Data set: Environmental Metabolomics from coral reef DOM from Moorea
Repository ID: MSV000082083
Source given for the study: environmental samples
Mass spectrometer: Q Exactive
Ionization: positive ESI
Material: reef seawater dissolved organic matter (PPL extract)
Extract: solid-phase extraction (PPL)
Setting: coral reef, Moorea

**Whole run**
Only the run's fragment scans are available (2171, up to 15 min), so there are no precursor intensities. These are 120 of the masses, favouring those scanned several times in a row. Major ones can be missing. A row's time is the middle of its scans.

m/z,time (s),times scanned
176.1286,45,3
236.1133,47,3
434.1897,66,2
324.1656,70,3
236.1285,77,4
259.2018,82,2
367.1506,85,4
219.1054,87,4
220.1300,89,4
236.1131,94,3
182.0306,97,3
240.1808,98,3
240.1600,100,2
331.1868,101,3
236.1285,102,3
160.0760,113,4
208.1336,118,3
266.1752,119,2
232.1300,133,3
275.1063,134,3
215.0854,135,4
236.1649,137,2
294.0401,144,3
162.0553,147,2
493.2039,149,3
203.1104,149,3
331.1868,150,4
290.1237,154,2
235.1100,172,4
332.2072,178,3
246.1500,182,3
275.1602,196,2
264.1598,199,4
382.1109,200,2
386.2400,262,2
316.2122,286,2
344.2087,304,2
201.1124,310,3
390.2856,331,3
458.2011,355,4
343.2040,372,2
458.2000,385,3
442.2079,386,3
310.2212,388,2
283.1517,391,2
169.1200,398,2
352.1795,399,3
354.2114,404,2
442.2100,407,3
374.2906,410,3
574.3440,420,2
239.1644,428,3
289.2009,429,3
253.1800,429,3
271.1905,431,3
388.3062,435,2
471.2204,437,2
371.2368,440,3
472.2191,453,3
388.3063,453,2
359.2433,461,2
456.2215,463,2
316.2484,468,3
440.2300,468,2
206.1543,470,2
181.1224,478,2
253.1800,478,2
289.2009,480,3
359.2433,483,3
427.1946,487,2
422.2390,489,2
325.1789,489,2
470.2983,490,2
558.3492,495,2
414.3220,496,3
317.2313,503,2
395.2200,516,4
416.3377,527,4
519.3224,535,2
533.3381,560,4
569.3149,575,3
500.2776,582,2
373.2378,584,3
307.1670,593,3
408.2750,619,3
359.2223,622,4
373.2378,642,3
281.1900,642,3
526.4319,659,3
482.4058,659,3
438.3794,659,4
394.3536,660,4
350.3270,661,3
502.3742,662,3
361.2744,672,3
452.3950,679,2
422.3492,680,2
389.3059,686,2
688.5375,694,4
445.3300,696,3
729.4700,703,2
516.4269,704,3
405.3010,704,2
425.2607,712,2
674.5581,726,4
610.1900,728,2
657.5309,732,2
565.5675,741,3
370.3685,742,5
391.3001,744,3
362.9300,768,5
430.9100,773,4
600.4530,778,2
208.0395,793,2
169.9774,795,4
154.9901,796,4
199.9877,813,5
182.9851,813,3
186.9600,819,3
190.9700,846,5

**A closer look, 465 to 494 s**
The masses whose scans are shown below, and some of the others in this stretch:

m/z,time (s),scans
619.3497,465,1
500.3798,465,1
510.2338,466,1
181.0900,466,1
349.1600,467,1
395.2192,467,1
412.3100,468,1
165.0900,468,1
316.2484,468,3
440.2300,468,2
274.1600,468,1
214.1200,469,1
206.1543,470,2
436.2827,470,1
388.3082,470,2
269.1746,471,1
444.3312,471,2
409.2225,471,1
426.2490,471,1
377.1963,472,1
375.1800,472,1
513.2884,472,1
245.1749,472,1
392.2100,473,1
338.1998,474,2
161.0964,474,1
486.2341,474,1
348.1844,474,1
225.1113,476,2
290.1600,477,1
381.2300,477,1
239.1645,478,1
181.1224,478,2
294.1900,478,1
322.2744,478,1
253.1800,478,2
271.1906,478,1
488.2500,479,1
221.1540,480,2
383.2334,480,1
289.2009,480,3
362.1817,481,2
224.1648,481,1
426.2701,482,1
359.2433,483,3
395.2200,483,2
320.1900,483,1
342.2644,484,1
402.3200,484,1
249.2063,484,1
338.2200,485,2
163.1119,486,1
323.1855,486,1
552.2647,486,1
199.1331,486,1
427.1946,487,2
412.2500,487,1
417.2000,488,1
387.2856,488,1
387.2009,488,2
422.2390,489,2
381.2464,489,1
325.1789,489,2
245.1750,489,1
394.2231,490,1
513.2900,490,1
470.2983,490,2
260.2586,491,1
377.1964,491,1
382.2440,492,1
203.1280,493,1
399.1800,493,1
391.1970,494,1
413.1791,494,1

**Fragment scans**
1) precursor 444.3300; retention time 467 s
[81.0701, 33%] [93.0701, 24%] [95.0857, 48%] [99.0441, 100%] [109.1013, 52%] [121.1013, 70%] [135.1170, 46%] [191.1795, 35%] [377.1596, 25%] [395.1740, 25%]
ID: By mass alone: 135.1170 C10H15+, 121.1013 C9H13+, 109.1013 C8H13+, 99.0441 C5H7O2+, 95.0857 C7H11+.

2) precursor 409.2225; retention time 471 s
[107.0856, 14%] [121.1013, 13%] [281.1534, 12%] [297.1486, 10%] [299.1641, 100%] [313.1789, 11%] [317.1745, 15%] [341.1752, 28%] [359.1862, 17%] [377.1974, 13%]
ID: Assigned product ions: 359.1862 C21H27O5+, 341.1752 C21H25O4+, 299.1641 C19H23O3+. Ion C22H33O7+, likely [M+H]+ of C22H32O7; structure open. (p = 0.98)

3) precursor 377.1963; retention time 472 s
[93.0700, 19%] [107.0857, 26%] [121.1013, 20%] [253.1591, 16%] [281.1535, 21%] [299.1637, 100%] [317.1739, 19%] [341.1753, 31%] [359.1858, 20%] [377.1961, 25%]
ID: Losses from the precursor: H2O to 359.1858, 2 H2O to 341.1753, C2H4O2 to 317.1739. Ion C21H29O6+, likely [M+H]+ of C21H28O6; structure open. (p = 0.85)

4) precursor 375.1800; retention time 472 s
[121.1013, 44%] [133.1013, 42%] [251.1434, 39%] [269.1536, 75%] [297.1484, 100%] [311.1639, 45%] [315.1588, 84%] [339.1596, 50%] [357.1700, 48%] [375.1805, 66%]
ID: The ion is C21H27O6+. (p = 1.00)

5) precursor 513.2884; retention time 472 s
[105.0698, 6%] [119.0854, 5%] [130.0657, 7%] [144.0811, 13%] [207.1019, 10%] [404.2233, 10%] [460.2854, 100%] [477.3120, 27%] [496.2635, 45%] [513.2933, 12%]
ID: Losses from the precursor: HCl to 477.3120. By mass alone: 144.0811 C10H10N+, 130.0657 C9H8N+, 105.0698 C8H9+. Ranked ion formulas (unconfirmed): C30H42ClN2O3+ 0.18.

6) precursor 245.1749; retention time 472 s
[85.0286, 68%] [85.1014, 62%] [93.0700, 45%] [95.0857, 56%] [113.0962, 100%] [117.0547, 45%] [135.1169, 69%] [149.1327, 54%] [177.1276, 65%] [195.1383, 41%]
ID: The ion is C13H25O4+. Possibly formed in the source. (p = 1.00)

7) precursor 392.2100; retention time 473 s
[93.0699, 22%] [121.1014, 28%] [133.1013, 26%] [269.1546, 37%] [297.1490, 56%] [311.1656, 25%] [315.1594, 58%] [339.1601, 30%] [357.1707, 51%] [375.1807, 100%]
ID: By mass alone: 133.1013 C10H13+, 121.1014 C9H13+, 93.0699 C7H9+.

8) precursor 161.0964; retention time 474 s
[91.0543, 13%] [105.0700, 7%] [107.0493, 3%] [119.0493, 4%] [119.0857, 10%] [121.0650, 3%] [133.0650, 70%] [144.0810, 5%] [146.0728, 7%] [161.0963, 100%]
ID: Losses from the precursor: C2H4 to 133.0650, C2H2O to 119.0857. The ion is C11H13O+. This scan alone may not settle the call. (p = 0.95)

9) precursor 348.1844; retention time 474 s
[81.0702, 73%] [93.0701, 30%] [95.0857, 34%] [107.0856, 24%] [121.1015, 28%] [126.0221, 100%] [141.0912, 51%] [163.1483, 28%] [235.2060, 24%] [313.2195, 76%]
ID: By mass alone: 141.0912 C8H13O2+, 121.1015 C9H13+, 95.0857 C7H11+, 93.0701 C7H9+, 81.0702 C6H9+.

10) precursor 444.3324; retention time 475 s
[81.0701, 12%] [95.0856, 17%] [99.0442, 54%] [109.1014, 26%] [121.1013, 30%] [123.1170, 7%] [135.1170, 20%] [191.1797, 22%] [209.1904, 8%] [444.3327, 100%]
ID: Ion formula probably C24H46NO6+. Another ion of the same compound would help confirm this. (p = 0.60)

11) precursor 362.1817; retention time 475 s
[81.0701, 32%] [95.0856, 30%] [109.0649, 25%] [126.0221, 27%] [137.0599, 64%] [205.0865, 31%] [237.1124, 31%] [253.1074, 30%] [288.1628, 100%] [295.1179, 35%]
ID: Likely calcium adduct ion: CaC16H34O4S+. (p = 0.63)

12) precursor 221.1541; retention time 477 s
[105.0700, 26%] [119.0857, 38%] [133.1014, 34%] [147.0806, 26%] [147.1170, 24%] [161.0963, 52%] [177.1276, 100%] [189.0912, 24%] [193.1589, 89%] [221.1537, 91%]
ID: Assigned ions: 193.1589 C13H21O+, 177.1276 C12H17O+, 161.0963 C11H13O+, 133.1014 C10H13+, 119.0857 C9H11+, 105.0700 C8H9+. The ion is C14H21O2+. (p = 1.00)

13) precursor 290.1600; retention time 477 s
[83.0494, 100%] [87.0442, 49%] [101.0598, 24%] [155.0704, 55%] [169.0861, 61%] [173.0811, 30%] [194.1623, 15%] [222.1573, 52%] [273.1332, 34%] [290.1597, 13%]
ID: Fragments: 273.1332 C13H21O6+, 173.0811 C8H13O4+, 169.0861 C9H13O3+, 155.0704 C8H11O3+, 87.0442 C4H7O2+, 83.0494 C5H7O+. Ion C13H24NO6+, likely [M+NH4]+ of C13H20O6; structure open. (p = 0.99).
Chance of each structure for C13H20O6 [M+NH4]+:
CCC1CC(=O)OC(C)CC(=O)OC(C)CC(=O)O1, p=0.07
CC1CCC(=O)OC(C)CC(=O)OC(C)CC(=O)O1 (in silico), p=0.06
not listed, p=0.87

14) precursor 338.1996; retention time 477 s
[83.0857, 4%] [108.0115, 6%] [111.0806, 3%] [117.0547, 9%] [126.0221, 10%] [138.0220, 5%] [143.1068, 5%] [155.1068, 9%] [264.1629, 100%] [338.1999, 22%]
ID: Ion formula probably C15H32NO5S+. Another ion of the same compound would help confirm this. (p = 0.78)

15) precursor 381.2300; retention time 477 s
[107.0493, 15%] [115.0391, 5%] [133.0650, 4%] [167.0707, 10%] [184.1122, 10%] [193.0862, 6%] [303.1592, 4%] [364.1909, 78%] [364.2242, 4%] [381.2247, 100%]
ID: By mass alone: 167.0707 C9H11O3+, 115.0391 C5H7O3+, 107.0493 C7H7O+.

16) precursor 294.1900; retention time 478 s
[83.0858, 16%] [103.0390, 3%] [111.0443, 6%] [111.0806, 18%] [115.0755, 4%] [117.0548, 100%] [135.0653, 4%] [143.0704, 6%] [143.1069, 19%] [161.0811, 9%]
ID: Ion C13H28NO6+, likely [M+NH4]+ of C13H24O6; structure open. (p = 0.85)

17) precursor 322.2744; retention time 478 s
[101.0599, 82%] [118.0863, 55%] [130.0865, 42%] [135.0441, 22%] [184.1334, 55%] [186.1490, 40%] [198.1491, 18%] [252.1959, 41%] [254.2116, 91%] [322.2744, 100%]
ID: Losses from the precursor: C5H8 to 254.2116. Ion C20H36NO2+, likely [M+H]+ of C20H35NO2; structure open. (p = 0.86)

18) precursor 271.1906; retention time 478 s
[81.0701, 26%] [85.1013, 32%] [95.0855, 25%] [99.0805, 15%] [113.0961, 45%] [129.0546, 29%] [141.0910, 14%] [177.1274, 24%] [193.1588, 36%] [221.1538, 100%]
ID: Assigned product ions: 221.1538 C14H21O2+, 193.1588 C13H21O+, 113.0961 C7H13O+, 85.1013 C6H13+. Ion C15H27O4+, likely [M+H]+ of C15H26O4; structure open. (p = 0.86)

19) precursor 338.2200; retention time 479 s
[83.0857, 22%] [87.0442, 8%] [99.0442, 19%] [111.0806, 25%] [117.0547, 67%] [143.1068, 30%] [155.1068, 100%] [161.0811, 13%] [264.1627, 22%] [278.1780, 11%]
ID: By mass alone: 143.1068 C8H15O2+, 117.0547 C5H9O3+, 111.0806 C7H11O+, 99.0442 C5H7O2+, 83.0857 C6H11+.

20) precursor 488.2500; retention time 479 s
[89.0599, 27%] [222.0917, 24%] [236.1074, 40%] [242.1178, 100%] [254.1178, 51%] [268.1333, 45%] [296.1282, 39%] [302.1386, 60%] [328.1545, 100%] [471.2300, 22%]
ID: By mass alone: 89.0599 C4H9O2+. Often a marker: 89.0599 (polyethylene glycol unit); isomers are possible.

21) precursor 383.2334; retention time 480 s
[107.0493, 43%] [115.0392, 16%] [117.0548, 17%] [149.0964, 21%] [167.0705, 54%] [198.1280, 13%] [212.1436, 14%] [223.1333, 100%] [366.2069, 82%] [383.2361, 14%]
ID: Fragment formulas: 366.2069 C23H28NO3+, 223.1333 C13H19O3+, 167.0705 C9H11O3+. Ion C23H31N2O3+, likely [M+H]+ of C23H30N2O3; structure open. (p = 0.79)

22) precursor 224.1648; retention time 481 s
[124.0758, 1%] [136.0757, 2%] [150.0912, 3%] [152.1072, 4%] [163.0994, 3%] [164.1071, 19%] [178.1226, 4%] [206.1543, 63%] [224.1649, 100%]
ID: Ion C13H22NO2+, likely [M+H]+ of C13H21NO2; structure open. (p = 0.86)

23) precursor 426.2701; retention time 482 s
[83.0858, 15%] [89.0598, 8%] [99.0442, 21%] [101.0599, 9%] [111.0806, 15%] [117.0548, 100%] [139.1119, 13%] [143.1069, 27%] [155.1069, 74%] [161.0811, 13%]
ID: Ion C19H40NO9+, likely [M+NH4]+ of C19H36O9; structure open. (p = 0.94).
Chance of each structure for C19H36O9 [M+NH4]+:
COC(=O)CCCCCCOCCOCCOCCOCCOCC(=O)OC (in silico), p=0.11
not listed, p=0.89

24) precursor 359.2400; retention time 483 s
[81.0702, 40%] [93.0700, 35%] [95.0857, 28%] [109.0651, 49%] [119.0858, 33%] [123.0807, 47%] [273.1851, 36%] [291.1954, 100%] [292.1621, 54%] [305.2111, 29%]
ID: By mass alone: 123.0807 C8H11O+, 119.0858 C9H11+, 109.0651 C7H9O+, 93.0700 C7H9+, 81.0702 C6H9+.

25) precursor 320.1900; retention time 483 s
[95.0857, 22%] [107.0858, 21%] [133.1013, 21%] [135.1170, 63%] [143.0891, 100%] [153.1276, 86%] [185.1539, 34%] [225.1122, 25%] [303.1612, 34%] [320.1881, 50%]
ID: Assigned ions: 185.1539 C11H21O2+, 153.1276 C10H17O+, 143.0891 C8H15S+, 135.1170 C10H15+, 107.0858 C8H11+, 95.0857 C7H11+. The ion is C15H30NO4S+. (p = 0.91)

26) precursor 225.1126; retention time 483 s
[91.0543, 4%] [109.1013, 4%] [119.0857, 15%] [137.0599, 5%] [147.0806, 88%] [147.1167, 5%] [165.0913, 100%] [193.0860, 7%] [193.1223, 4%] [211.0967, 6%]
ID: The ion is C12H17O4+. (p = 1.00)

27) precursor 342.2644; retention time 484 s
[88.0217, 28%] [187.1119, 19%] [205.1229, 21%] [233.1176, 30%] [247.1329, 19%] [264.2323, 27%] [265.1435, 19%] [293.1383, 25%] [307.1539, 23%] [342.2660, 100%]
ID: Peaks explained: 264.2323 C17H30NO+, 187.1119 C13H15O+. Ion formula probably C19H36NO4+.

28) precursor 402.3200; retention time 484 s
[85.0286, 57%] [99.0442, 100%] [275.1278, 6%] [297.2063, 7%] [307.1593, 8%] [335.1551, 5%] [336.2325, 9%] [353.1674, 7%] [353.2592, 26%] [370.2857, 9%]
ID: The ion is C22H44NO5+. (p = 0.97)

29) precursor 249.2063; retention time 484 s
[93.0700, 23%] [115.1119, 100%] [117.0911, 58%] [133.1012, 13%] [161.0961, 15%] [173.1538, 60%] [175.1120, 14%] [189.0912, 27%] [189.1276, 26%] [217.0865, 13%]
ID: Ion C13H29O4+, likely [M+H]+ of C13H28O4; structure open. (p = 0.98) Likely class: Organooxygen compounds.

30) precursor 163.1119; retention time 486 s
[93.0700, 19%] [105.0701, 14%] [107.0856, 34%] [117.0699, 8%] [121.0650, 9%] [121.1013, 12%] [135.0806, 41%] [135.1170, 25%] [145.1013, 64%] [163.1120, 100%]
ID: Peaks explained: 145.1013 C11H13+, 135.1170 C10H15+, 135.0806 C9H11O+, 107.0856 C8H11+, 105.0701 C8H9+, 93.0700 C7H9+. The ion is C11H15O+. (p = 1.00)

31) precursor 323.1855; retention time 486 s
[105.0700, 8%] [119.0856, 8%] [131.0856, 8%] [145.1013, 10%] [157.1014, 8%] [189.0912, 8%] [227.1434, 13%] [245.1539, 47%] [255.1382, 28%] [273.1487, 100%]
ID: Ion C18H27O5+, likely [M+H]+ of C18H26O5; structure open. (p = 0.89)

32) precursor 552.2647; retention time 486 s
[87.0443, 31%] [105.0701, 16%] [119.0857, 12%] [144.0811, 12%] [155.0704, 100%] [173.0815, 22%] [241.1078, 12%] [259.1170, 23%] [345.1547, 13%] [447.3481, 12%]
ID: Ion C24H42NO13+, likely [M+NH4]+ of C24H38O13; structure open. (p = 0.95). Likely class: Carboxylic acids and derivatives.
Chance of each structure for C24H38O13 [M+NH4]+:
CC(O)CC(=O)OC(C)CC(=O)OC(C)CC(=O)OC(C)CC(=O)OC(C)CC(=O)OC(C)CC(=O)O, p=0.50
not listed, p=0.50

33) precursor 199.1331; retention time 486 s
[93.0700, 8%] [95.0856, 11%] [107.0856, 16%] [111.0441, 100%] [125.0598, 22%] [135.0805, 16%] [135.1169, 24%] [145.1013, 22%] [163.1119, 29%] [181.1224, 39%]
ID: Ion C11H19O3+, likely [M+H]+ of C11H18O3; structure open. (p = 0.96)

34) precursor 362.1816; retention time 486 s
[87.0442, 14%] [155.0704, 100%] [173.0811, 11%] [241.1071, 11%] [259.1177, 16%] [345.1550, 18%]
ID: Losses from the precursor: NH3 to 345.1550. Assigned ions: 345.1550 C16H25O8+, 155.0704 C8H11O3+. Tentatively CC1CC(=O)OC(C)CC(=O)OC(C)CC(=O)OC(C)CC(=O)O1 (C16H24O8, [M+NH4]+). (p = 0.60).
Chance of each structure for C16H24O8 [M+NH4]+:
CC1CC(=O)OC(C)CC(=O)OC(C)CC(=O)OC(C)CC(=O)O1, p=0.60
not listed, p=0.40

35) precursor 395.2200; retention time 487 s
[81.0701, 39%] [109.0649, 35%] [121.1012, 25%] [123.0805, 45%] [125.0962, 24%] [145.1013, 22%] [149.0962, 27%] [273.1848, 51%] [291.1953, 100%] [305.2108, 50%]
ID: By mass alone: 149.0962 C10H13O+, 123.0805 C8H11O+, 121.1012 C9H13+, 109.0649 C7H9O+, 81.0701 C6H9+. Ranked ion formulas (unconfirmed): C23H32NaO4+ 0.10.

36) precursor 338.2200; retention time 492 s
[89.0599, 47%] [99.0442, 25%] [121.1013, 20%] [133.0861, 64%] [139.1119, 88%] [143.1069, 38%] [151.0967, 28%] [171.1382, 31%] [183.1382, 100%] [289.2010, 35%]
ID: By mass alone: 171.1382 C10H19O2+, 143.1069 C8H15O2+, 139.1119 C9H15O+, 133.0861 C6H13O3+, 89.0599 C4H9O2+. Often a marker: 133.0861 (polyethylene glycol unit), 89.0599 (polyethylene glycol unit); isomers are possible.

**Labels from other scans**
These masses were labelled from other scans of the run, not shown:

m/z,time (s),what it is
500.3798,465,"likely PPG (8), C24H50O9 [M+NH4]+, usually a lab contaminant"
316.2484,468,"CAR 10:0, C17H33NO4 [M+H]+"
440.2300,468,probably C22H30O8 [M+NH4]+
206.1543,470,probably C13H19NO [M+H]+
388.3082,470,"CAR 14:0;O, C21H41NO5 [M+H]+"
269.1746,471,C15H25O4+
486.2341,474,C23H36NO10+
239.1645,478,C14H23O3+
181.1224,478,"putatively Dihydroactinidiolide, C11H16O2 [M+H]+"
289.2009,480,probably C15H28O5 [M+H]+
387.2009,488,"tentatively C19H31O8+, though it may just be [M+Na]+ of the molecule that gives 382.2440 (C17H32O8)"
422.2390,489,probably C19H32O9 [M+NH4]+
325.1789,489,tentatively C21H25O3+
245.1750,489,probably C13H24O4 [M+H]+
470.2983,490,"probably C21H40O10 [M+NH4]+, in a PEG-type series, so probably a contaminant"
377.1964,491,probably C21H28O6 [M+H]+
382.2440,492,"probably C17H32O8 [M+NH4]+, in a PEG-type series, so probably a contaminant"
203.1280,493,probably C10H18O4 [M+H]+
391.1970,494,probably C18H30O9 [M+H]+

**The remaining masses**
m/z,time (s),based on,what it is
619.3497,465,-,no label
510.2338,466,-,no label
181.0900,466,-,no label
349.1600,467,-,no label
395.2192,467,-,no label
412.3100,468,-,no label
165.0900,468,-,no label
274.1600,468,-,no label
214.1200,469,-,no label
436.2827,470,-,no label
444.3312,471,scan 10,tentatively C24H46NO6+
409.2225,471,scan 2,probably C22H32O7 [M+H]+
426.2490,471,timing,probably [M+NH4]+ of the molecule that gives 409.2225 (C22H32O7)
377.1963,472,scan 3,probably C21H28O6 [M+H]+
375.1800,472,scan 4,C21H27O6+
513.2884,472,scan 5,no label
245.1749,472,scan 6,C13H25O4+
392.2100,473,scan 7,no label
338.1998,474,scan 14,tentatively C15H32NO5S+
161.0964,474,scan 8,probably C11H13O+
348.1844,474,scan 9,no label
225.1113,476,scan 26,C12H17O4+
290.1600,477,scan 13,probably C13H20O6 [M+NH4]+
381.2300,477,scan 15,no label
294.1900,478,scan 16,probably C13H24O6 [M+NH4]+
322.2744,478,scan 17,probably C20H35NO2 [M+H]+
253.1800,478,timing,probably [M+H-2H2O]+ of the molecule that gives 289.2009 (C15H28O5)
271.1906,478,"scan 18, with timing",probably [M+H-H2O]+ of the molecule that gives 289.2009 (C15H28O5)
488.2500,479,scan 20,no label
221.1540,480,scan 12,C14H21O2+
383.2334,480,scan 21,probably C23H30N2O3 [M+H]+
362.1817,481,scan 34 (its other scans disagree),"tentatively CC1CC(=O)OC(C)CC(=O)OC(C)CC(=O)OC(C)CC(=O)O1, C16H24O8 [M+NH4]+"
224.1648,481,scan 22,probably C13H21NO2 [M+H]+
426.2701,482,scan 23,"probably C19H36O9 [M+NH4]+, in a PEG-type series, so probably a contaminant"
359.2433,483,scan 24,no label
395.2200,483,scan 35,no label
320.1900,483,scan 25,C15H30NO4S+
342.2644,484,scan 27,tentatively C19H36NO4+
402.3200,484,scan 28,C22H44NO5+
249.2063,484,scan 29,probably C13H28O4 [M+H]+
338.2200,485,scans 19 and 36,no label
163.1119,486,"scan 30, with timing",probably [M+H-2H2O]+ of the molecule that gives 199.1331 (C11H18O3)
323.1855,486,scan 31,probably C18H26O5 [M+H]+
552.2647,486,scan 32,probably C24H38O13 [M+NH4]+
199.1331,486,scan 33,probably C11H18O3 [M+H]+
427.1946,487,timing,probably [M+Na]+ of the molecule that gives 422.2390 (C19H32O9)
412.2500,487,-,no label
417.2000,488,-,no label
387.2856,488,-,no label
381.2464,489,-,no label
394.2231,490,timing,probably [M+NH4]+ of the molecule that gives 377.1964 (C21H28O6)
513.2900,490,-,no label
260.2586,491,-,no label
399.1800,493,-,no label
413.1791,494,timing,probably [M+Na]+ of the molecule that gives 391.1970 (C18H30O9)

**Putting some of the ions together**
- At 471 s, 2 masses probably come from one molecule, C22H32O7: 409.2225 [M+H]+ and 426.2490 [M+NH4]+.
- At 480 s, 3 masses probably come from one molecule, C15H28O5: 289.2009 [M+H]+, 271.1906 [M+H-H2O]+ and 253.1800 [M+H-2H2O]+.
- At 486 s, 2 masses probably come from one molecule, C11H18O3: 199.1331 [M+H]+ and 163.1119 [M+H-2H2O]+.
- At 489 s, 2 masses probably come from one molecule, C19H32O9: 422.2390 [M+NH4]+ and 427.1946 [M+Na]+.
- At 491 s, 2 masses probably come from one molecule, C21H28O6: 377.1964 [M+H]+ and 394.2231 [M+NH4]+.
- At 494 s, 2 masses probably come from one molecule, C18H30O9: 391.1970 [M+H]+ and 413.1791 [M+Na]+.